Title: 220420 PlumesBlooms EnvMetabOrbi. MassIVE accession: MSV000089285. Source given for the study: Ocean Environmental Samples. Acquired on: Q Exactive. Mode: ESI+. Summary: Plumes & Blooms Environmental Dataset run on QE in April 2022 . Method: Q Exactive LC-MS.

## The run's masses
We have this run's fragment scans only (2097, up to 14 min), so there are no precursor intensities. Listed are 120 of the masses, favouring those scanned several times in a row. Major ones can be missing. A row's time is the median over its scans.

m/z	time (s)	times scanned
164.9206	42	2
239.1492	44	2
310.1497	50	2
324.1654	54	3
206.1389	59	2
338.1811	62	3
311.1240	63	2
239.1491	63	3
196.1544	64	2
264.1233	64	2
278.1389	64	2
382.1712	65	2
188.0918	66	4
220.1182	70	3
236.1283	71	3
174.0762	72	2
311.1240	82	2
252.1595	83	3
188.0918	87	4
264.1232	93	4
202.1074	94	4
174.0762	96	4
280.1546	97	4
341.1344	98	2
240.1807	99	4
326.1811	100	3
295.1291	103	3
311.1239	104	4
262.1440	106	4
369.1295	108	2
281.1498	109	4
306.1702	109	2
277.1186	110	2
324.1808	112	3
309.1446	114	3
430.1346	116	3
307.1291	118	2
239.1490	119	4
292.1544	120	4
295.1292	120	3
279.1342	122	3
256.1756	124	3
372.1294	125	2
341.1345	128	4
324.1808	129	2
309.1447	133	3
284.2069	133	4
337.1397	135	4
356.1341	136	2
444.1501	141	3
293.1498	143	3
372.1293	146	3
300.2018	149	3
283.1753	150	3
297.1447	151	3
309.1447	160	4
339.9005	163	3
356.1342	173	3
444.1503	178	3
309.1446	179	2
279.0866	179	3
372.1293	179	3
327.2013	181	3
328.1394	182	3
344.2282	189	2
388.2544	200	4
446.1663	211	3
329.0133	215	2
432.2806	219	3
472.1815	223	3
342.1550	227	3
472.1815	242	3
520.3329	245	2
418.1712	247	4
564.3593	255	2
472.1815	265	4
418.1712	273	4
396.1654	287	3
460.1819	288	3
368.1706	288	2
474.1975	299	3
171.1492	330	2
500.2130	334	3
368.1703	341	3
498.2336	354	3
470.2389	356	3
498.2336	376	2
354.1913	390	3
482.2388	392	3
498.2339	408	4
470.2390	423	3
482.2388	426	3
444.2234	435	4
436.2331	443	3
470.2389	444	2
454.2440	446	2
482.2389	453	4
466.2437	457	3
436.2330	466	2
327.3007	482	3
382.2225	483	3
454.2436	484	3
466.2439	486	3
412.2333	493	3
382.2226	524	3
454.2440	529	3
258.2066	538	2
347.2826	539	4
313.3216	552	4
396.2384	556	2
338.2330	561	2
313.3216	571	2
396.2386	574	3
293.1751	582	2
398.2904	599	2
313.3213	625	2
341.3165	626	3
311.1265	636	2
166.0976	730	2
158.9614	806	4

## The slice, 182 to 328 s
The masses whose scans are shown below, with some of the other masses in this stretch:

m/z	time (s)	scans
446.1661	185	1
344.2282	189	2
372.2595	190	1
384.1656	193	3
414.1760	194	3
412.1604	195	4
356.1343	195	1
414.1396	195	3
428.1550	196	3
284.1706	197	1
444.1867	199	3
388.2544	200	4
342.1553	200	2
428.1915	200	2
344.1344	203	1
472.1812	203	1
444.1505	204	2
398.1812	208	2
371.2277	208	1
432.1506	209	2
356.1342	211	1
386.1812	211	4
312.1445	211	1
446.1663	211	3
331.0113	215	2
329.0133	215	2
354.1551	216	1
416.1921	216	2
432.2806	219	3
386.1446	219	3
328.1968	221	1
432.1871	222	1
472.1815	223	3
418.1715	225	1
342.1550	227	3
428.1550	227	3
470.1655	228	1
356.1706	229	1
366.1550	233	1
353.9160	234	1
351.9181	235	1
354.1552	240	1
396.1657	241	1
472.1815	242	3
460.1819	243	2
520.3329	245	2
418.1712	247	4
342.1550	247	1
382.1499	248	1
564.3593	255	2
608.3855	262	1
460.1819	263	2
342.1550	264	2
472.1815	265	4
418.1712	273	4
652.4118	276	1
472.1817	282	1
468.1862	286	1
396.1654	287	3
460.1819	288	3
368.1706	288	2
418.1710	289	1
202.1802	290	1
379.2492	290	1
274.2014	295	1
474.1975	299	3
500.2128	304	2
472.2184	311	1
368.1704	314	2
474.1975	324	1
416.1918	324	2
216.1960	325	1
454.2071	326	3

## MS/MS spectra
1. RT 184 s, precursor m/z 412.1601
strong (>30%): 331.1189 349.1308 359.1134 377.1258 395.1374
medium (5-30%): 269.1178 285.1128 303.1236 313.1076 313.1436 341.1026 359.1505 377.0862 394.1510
Composition C19H26NO9+; not identified further.

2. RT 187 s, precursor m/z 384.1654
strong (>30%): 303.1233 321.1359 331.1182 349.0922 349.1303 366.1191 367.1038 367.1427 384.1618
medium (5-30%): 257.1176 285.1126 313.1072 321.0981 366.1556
Composition C18H26NO8+; not identified further. Estimated probability 1.00.
Peak formulas, by exact mass:
- 384.1618: precursor
- 366.1556: C18H24NO7+
- 331.1182: C18H19O6+
- 321.0981: C16H17O7+
- 313.1072: C18H17O5+
- 303.1233: C17H19O5+
- 285.1126: C17H17O4+
- 257.1176: C16H17O3+

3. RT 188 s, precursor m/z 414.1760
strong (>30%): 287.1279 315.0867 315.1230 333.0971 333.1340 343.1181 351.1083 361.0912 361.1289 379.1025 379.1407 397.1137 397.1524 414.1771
Likely formula C19H24O9 ([M+NH4]+, ion C19H28NO9+). Estimated probability 0.98.
Peak formulas, by exact mass:
- 414.1771: precursor
- 361.1289: C19H21O7+
- 351.1083: C17H19O8+
- 343.1181: C19H19O6+
- 333.1340: C18H21O6+
- 333.0971: C17H17O7+
- 315.1230: C18H19O5+
- 315.0867: C17H15O6+
- 287.1279: C17H19O4+

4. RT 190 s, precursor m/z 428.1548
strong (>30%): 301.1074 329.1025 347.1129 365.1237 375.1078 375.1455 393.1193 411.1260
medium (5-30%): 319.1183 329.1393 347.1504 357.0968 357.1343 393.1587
Likely formula C19H22O10 ([M+NH4]+, ion C19H26NO10+). Estimated probability 0.89.
Peak formulas, by exact mass:
- 393.1193: C19H21O9+
- 375.1078: C19H19O8+
- 365.1237: C18H21O8+
- 357.0968: C19H17O7+
- 347.1129: C18H19O7+
- 329.1025: C18H17O6+
- 319.1183: C17H19O6+
- 301.1074: C17H17O5+

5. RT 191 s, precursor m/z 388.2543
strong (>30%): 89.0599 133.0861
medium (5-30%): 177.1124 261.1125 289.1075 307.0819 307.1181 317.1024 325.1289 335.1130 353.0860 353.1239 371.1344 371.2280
[M+NH4]+ of C16H34O9; best candidate, uncertain: Octaethylene glycol, OCCOCCOCCOCCOCCOCCOCCOCCO. Estimated probability 0.60.
Structure candidates for C16H34O9 [M+NH4]+, most likely first:
- Octaethylene glycol, OCCOCCOCCOCCOCCOCCOCCOCCO (60%)
- something else (40%)
Peak formulas, by exact mass:
- 371.2280: C16H35O9+
- 177.1124: C8H17O4+
- 133.0861: C6H13O3+
- 89.0599: C4H9O2+

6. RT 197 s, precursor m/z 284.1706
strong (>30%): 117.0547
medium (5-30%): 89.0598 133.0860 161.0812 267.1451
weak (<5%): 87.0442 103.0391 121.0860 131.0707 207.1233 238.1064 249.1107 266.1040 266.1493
[M+NH4]+ of C11H22O7; best candidate, uncertain: COC(=O)COCCOCCOCCOCCO. Estimated probability 0.69.
Structure candidates for C11H22O7 [M+NH4]+, most likely first:
- COC(=O)COCCOCCOCCOCCO (69%)
- something else (31%)
Peak formulas, by exact mass:
- 267.1451: C11H23O7+
- 133.0860: C6H13O3+
- 117.0547: C5H9O3+
- 89.0598: C4H9O2+

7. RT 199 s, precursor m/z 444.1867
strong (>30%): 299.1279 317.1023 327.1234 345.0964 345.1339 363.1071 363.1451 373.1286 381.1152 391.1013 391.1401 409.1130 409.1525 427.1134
Likely formula C20H26O10 ([M+NH4]+, ion C20H30NO10+). Estimated probability 0.94.
Peak formulas, by exact mass:
- 391.1401: C20H23O8+
- 373.1286: C20H21O7+
- 363.1451: C19H23O7+
- 363.1071: C18H19O8+
- 345.1339: C19H21O6+
- 345.0964: C18H17O7+
- 327.1234: C19H19O5+
- 317.1023: C17H17O6+
- 299.1279: C18H19O4+

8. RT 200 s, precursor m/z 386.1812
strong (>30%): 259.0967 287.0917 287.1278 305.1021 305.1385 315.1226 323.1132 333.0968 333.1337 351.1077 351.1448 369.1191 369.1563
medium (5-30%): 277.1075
Likely formula C18H24O8 ([M+NH4]+, ion C18H28NO8+). Estimated probability 0.99.
Peak formulas, by exact mass:
- 351.1448: C18H23O7+
- 333.1337: C18H21O6+
- 323.1132: C16H19O7+
- 315.1226: C18H19O5+
- 305.1385: C17H21O5+
- 305.1021: C16H17O6+
- 287.1278: C17H19O4+
- 287.0917: C16H15O5+
- 277.1075: C15H17O5+
- 259.0967: C15H15O4+

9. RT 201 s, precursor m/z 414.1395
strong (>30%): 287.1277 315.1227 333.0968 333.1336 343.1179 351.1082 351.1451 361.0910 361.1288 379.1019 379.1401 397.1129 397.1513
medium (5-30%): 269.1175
Likely formula C18H20O10 ([M+NH4]+, ion C18H24NO10+). Estimated probability 0.91.
Peak formulas, by exact mass:
- 397.1129: C18H21O10+
- 379.1019: C18H19O9+
- 361.0910: C18H17O8+
- 351.1082: C17H19O8+
- 333.0968: C17H17O7+
- 287.1277: C17H19O4+
- 269.1175: C17H17O3+

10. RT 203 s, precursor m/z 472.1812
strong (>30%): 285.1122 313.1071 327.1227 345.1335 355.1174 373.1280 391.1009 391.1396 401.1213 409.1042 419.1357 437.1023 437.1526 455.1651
Composition C21H30NO11+; not identified further.

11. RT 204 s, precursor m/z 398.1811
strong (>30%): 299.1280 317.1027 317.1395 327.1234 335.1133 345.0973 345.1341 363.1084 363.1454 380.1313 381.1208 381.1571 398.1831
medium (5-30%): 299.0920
Likely formula C19H24O8 ([M+NH4]+, ion C19H28NO8+). Estimated probability 0.97.
Peak formulas, by exact mass:
- 398.1831: precursor
- 345.1341: C19H21O6+
- 335.1133: C17H19O7+
- 327.1234: C19H19O5+
- 317.1395: C18H21O5+
- 317.1027: C17H17O6+
- 299.1280: C18H19O4+
- 299.0920: C17H15O5+

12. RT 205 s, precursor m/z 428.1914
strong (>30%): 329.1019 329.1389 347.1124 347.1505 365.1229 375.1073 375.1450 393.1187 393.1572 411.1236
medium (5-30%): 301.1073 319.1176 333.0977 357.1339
Likely formula C20H26O9 ([M+NH4]+, ion C20H30NO9+). Estimated probability 0.96.
Peak formulas, by exact mass:
- 375.1450: C20H23O7+
- 365.1229: C18H21O8+
- 357.1339: C20H21O6+
- 347.1124: C18H19O7+
- 333.0977: C17H17O7+
- 329.1389: C19H21O5+
- 329.1019: C18H17O6+
- 319.1176: C17H19O6+
- 301.1073: C17H17O5+

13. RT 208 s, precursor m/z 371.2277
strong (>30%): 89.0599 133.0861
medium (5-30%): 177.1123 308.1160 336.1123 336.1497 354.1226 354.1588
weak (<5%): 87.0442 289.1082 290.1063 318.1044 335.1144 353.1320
[M+H]+ of C16H34O9; best candidate, uncertain: Octaethylene glycol, OCCOCCOCCOCCOCCOCCOCCOCCO. Estimated probability 0.65.
Structure candidates for C16H34O9 [M+H]+, most likely first:
- Octaethylene glycol, OCCOCCOCCOCCOCCOCCOCCOCCO (65%)
- something else (35%)
Peak formulas, by exact mass:
- 177.1123: C8H17O4+
- 133.0861: C6H13O3+
- 89.0599: C4H9O2+
- 87.0442: C4H7O2+

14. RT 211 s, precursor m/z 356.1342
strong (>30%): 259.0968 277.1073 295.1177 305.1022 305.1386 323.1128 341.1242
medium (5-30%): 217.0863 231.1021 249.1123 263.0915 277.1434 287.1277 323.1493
Composition C16H22NO8+; not identified further. A better scan would help confirm this.

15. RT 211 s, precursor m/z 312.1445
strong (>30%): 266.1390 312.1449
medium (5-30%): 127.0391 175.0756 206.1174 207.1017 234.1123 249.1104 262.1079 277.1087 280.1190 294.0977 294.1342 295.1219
Likely formula C15H21NO6 ([M+H]+, ion C15H22NO6+). Estimated probability 0.78.
Structure candidates for C15H21NO6 [M+H]+, most likely first:
- Domoic acid, CC(=CC=CC(C)C(=O)O)C1CNC(C(=O)O)C1CC(=O)O (16%)
- something else (84%)
Peak formulas, by exact mass:
- 312.1449: precursor
- 294.1342: C15H20NO5+
- 280.1190: C14H18NO5+
- 266.1390: C14H20NO4+
- 262.1079: C14H16NO4+
- 234.1123: C13H16NO3+
- 207.1017: C12H15O3+
- 206.1174: C12H16NO2+
- 175.0756: C11H11O2+
- 127.0391: C6H7O3+

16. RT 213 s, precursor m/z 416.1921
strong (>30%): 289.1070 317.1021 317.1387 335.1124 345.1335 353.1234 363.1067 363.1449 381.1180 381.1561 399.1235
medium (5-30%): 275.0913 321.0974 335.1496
Likely formula C19H26O9 ([M+NH4]+, ion C19H30NO9+). Estimated probability 0.96.
Peak formulas, by exact mass:
- 363.1449: C19H23O7+
- 353.1234: C17H21O8+
- 345.1335: C19H21O6+
- 335.1496: C18H23O6+
- 335.1124: C17H19O7+
- 321.0974: C16H17O7+
- 317.1387: C18H21O5+
- 317.1021: C17H17O6+
- 289.1070: C16H17O5+

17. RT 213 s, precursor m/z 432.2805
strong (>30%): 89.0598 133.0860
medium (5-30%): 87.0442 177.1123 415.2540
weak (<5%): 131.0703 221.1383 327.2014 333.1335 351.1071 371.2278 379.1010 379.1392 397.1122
[M+NH4]+ of C18H38O10, probably Nonaethylene glycol, OCCOCCOCCOCCOCCOCCOCCOCCOCCO. Estimated probability 0.88.
Structure candidates for C18H38O10 [M+NH4]+, most likely first:
- Nonaethylene glycol, OCCOCCOCCOCCOCCOCCOCCOCCOCCO (88%)
- something else (12%)
Peak formulas, by exact mass:
- 415.2540: C18H39O10+
- 177.1123: C8H17O4+ (*CCOCCOCCOCCO)
- 133.0860: C6H13O3+ (*CCOCCOCCO)
- 89.0598: C4H9O2+ (*CCOCCO)
- 87.0442: C4H7O2+

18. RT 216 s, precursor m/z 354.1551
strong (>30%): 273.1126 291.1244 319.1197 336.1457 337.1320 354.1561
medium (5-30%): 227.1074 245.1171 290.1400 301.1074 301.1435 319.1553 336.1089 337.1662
Composition C17H24NO7+; not identified further.

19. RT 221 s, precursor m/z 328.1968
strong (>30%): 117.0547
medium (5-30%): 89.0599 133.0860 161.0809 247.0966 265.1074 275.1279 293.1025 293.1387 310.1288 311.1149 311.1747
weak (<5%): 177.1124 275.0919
[M+NH4]+ of C13H26O8; a weak lead is COC(=O)COCCOCCOCCOCCOCCO or something close to it. Estimated probability 0.52.
Structure candidates for C13H26O8 [M+NH4]+, most likely first:
- COC(=O)COCCOCCOCCOCCOCCO (24%)
- something else (76%)
Peak formulas, by exact mass:
- 177.1124: C8H17O4+
- 161.0809: C7H13O4+
- 133.0860: C6H13O3+
- 117.0547: C5H9O3+
- 89.0599: C4H9O2+

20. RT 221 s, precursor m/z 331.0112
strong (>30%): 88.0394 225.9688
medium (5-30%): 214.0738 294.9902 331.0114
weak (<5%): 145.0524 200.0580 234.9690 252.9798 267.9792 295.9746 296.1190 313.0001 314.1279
Best ion formula, uncertain: C12H14BrN2O4+. The selected precursor is its M+2 isotope peak. Estimated probability 0.58.

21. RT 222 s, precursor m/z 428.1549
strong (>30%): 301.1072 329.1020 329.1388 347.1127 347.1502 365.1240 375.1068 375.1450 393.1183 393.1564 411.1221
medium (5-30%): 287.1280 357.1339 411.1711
Likely formula C19H22O10 ([M+NH4]+, ion C19H26NO10+). Estimated probability 0.89.
Peak formulas, by exact mass:
- 393.1183: C19H21O9+
- 375.1068: C19H19O8+
- 365.1240: C18H21O8+
- 347.1127: C18H19O7+
- 329.1020: C18H17O6+
- 301.1072: C17H17O5+
- 287.1280: C17H19O4+

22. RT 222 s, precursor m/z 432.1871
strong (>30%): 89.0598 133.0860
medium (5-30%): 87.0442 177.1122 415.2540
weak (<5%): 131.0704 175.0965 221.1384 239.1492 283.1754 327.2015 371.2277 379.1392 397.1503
Best ion formula, uncertain: C19H30NO10+. Estimated probability 0.81.
Peak formulas, by exact mass:
- 177.1122: C8H17O4+
- 133.0860: C6H13O3+
- 89.0598: C4H9O2+
- 87.0442: C4H7O2+

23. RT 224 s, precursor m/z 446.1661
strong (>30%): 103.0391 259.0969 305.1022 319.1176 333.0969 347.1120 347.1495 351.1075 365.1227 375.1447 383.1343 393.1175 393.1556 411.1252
Likely formula C19H24O11 ([M+NH4]+, ion C19H28NO11+). Estimated probability 0.90.
Peak formulas, by exact mass:
- 393.1175: C19H21O9+
- 383.1343: C18H23O9+
- 365.1227: C18H21O8+
- 351.1075: C17H19O8+
- 347.1120: C18H19O7+
- 333.0969: C17H17O7+
- 319.1176: C17H19O6+
- 305.1022: C16H17O6+
- 103.0391: C4H7O3+

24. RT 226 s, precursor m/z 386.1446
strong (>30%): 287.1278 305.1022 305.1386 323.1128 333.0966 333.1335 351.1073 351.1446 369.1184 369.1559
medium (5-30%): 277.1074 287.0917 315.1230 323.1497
Likely formula C17H20O9 ([M+NH4]+, ion C17H24NO9+). Estimated probability 0.93.
Peak formulas, by exact mass:
- 369.1184: C17H21O9+
- 351.1073: C17H19O8+
- 333.0966: C17H17O7+
- 323.1128: C16H19O7+
- 305.1022: C16H17O6+
- 287.0917: C16H15O5+
- 277.1074: C15H17O5+

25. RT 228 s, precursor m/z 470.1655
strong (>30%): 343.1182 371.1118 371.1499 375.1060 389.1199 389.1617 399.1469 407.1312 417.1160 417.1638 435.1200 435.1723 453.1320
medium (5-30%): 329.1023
Best ion formula, uncertain: C21H28NO11+.

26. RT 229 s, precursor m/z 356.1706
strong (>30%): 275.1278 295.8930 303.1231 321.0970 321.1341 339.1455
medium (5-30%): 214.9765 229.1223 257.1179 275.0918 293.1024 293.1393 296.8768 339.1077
Likely formula C17H22O7 ([M+NH4]+, ion C17H26NO7+).

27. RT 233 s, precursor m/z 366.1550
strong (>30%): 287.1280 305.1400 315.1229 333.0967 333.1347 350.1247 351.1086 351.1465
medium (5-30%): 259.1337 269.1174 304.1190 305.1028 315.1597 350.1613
Best ion formula, uncertain: C18H24NO7+.

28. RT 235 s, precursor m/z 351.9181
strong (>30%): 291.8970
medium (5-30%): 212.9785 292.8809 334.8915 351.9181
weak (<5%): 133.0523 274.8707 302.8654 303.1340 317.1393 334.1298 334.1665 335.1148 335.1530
[M+H]+ of C10H11Br2NO3; a weak lead is COC(=O)C(N)Cc1cc(Br)c(O)c(Br)c1 or something close to it. Estimated probability 0.51.
Structure candidates for C10H11Br2NO3 [M+H]+, most likely first:
- COC(=O)C(N)Cc1cc(Br)c(O)c(Br)c1 (41%)
- something else (59%)
Peak formulas, by exact mass:
- 351.9181: precursor
- 334.8915: C10H9Br2O3+
- 302.8654: C9H5Br2O2+
- 292.8809: C8H7Br2O2+
- 291.8970: C8H8Br2NO+
- 212.9785: C8H8BrNO+•

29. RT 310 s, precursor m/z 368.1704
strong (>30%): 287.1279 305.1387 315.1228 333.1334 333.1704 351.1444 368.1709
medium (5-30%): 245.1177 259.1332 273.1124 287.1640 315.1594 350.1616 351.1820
Composition C18H26NO7+; not identified further. Estimated probability 1.00.
Peak formulas, by exact mass:
- 368.1709: precursor
- 351.1444: C18H23O7+
- 333.1334: C18H21O6+
- 315.1228: C18H19O5+
- 305.1387: C17H21O5+
- 287.1279: C17H19O4+
- 273.1124: C16H17O4+
- 259.1332: C16H19O3+
- 245.1177: C15H17O3+

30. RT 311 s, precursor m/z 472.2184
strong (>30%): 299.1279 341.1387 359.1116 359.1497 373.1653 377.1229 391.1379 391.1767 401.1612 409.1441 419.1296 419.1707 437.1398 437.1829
Composition C22H34NO10+; not identified further. Estimated probability 0.93.
Peak formulas, by exact mass:
- 419.1707: C22H27O8+
- 401.1612: C22H25O7+
- 391.1767: C21H27O7+
- 391.1379: C20H23O8+
- 377.1229: C19H21O8+
- 373.1653: C21H25O6+
- 359.1497: C20H23O6+
- 341.1387: C20H21O5+

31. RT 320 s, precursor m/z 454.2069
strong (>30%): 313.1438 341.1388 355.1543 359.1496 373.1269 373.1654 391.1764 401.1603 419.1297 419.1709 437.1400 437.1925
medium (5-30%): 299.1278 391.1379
Likely formula C22H28O9 ([M+NH4]+, ion C22H32NO9+). Estimated probability 0.96.
Peak formulas, by exact mass:
- 419.1709: C22H27O8+
- 401.1603: C22H25O7+
- 391.1764: C21H27O7+
- 391.1379: C20H23O8+
- 373.1654: C21H25O6+
- 359.1496: C20H23O6+
- 355.1543: C21H23O5+
- 341.1388: C20H21O5+
- 313.1438: C19H21O4+

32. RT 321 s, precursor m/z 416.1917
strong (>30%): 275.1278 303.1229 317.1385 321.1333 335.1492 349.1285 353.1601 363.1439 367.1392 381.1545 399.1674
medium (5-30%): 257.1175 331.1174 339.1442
Likely formula C19H26O9 ([M+NH4]+, ion C19H30NO9+). Estimated probability 0.98.
Peak formulas, by exact mass:
- 381.1545: C19H25O8+
- 367.1392: C18H23O8+
- 363.1439: C19H23O7+
- 353.1601: C18H25O7+
- 349.1285: C18H21O7+
- 339.1442: C17H23O7+
- 335.1492: C18H23O6+
- 331.1174: C18H19O6+
- 321.1333: C17H21O6+
- 317.1385: C18H21O5+
- 303.1229: C17H19O5+
- 275.1278: C16H19O4+
- 257.1175: C16H17O3+

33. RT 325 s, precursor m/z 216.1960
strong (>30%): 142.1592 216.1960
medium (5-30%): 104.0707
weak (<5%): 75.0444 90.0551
Likely formula C12H25NO2 ([M+H]+, ion C12H26NO2+). Estimated probability 0.99.
Peak formulas, by exact mass:
- 216.1960: precursor
- 142.1592: C9H20N+
- 104.0707: C4H10NO2+

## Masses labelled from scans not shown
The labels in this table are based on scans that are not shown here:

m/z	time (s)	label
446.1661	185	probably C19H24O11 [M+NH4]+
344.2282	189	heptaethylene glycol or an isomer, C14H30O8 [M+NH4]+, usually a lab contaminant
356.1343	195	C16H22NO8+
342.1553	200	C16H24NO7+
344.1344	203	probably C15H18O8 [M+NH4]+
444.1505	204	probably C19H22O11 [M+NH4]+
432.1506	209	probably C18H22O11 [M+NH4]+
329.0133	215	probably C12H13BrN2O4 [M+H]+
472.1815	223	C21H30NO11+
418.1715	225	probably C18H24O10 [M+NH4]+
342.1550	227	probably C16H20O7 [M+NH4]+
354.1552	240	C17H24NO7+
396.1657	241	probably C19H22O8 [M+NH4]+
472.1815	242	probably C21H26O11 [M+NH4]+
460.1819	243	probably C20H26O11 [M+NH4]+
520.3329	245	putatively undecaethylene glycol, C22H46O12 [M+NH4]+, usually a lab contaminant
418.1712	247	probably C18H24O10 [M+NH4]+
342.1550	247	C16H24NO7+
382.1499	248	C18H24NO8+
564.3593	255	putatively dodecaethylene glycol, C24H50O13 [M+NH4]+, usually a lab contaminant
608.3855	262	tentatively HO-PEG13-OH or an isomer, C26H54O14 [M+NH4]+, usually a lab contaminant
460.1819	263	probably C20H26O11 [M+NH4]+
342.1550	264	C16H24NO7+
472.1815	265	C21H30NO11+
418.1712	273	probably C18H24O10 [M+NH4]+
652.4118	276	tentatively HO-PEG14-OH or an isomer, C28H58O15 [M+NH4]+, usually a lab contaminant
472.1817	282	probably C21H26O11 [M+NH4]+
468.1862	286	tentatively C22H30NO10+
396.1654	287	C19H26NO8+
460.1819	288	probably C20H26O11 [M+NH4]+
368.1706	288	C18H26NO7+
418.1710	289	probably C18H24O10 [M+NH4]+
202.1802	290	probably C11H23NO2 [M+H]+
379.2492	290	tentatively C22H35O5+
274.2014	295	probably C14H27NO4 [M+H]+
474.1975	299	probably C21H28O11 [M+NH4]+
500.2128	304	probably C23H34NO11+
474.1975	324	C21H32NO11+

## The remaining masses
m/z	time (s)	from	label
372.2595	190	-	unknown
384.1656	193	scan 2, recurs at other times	C18H26NO8+ (perhaps background, or a peak's tail)
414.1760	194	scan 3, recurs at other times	probably C19H24O9 [M+NH4]+ (perhaps background, or a peak's tail)
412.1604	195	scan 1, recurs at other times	probably C19H26NO9+ (perhaps background, or a peak's tail)
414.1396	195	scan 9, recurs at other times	probably C18H20O10 [M+NH4]+ (perhaps background, or a peak's tail)
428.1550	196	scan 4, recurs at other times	probably C19H22O10 [M+NH4]+ (perhaps background, or a peak's tail)
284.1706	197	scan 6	tentatively COC(=O)COCCOCCOCCOCCO, C11H22O7 [M+NH4]+, usually a lab contaminant
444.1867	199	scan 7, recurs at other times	probably C20H26O10 [M+NH4]+ (perhaps background, or a peak's tail)
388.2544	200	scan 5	tentatively Octaethylene glycol, C16H34O9 [M+NH4]+, usually a lab contaminant
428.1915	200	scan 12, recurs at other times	probably C20H26O9 [M+NH4]+ (perhaps background, or a peak's tail)
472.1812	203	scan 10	probably C21H30NO11+
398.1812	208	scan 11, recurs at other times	probably C19H24O8 [M+NH4]+ (perhaps background, or a peak's tail)
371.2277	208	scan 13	tentatively Octaethylene glycol, C16H34O9 [M+H]+, usually a lab contaminant
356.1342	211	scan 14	probably C16H22NO8+
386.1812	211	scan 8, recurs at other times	probably C18H24O8 [M+NH4]+ (perhaps background, or a peak's tail)
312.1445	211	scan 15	probably C15H21NO6 [M+H]+
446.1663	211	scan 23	probably C19H24O11 [M+NH4]+
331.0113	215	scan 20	perhaps an isotope peak of C12H14BrN2O4+
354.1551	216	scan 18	probably C17H24NO7+
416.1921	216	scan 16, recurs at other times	probably C19H26O9 [M+NH4]+ (perhaps background, or a peak's tail)
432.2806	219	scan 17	likely Nonaethylene glycol, C18H38O10 [M+NH4]+, usually a lab contaminant
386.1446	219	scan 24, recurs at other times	probably C17H20O9 [M+NH4]+ (perhaps background, or a peak's tail)
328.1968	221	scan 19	tentatively COC(=O)COCCOCCOCCOCCOCCO or an isomer, C13H26O8 [M+NH4]+, usually a lab contaminant
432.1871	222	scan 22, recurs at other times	tentatively C19H30NO10+ (perhaps background, or a peak's tail)
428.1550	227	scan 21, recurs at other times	probably C19H22O10 [M+NH4]+ (perhaps background, or a peak's tail)
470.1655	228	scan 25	tentatively C21H28NO11+
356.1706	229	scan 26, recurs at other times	probably C17H22O7 [M+NH4]+ (perhaps background, or a peak's tail)
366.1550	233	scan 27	tentatively C18H24NO7+
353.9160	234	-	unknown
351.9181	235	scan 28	tentatively COC(=O)C(N)Cc1cc(Br)c(O)c(Br)c1 or an isomer, C10H11Br2NO3 [M+H]+
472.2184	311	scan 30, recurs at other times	C22H34NO10+ (perhaps background, or a peak's tail)
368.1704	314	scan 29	C18H26NO7+
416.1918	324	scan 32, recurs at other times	probably C19H26O9 [M+NH4]+ (perhaps background, or a peak's tail)
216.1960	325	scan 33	probably C12H25NO2 [M+H]+
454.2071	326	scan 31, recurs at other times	probably C22H28O9 [M+NH4]+ (perhaps background, or a peak's tail)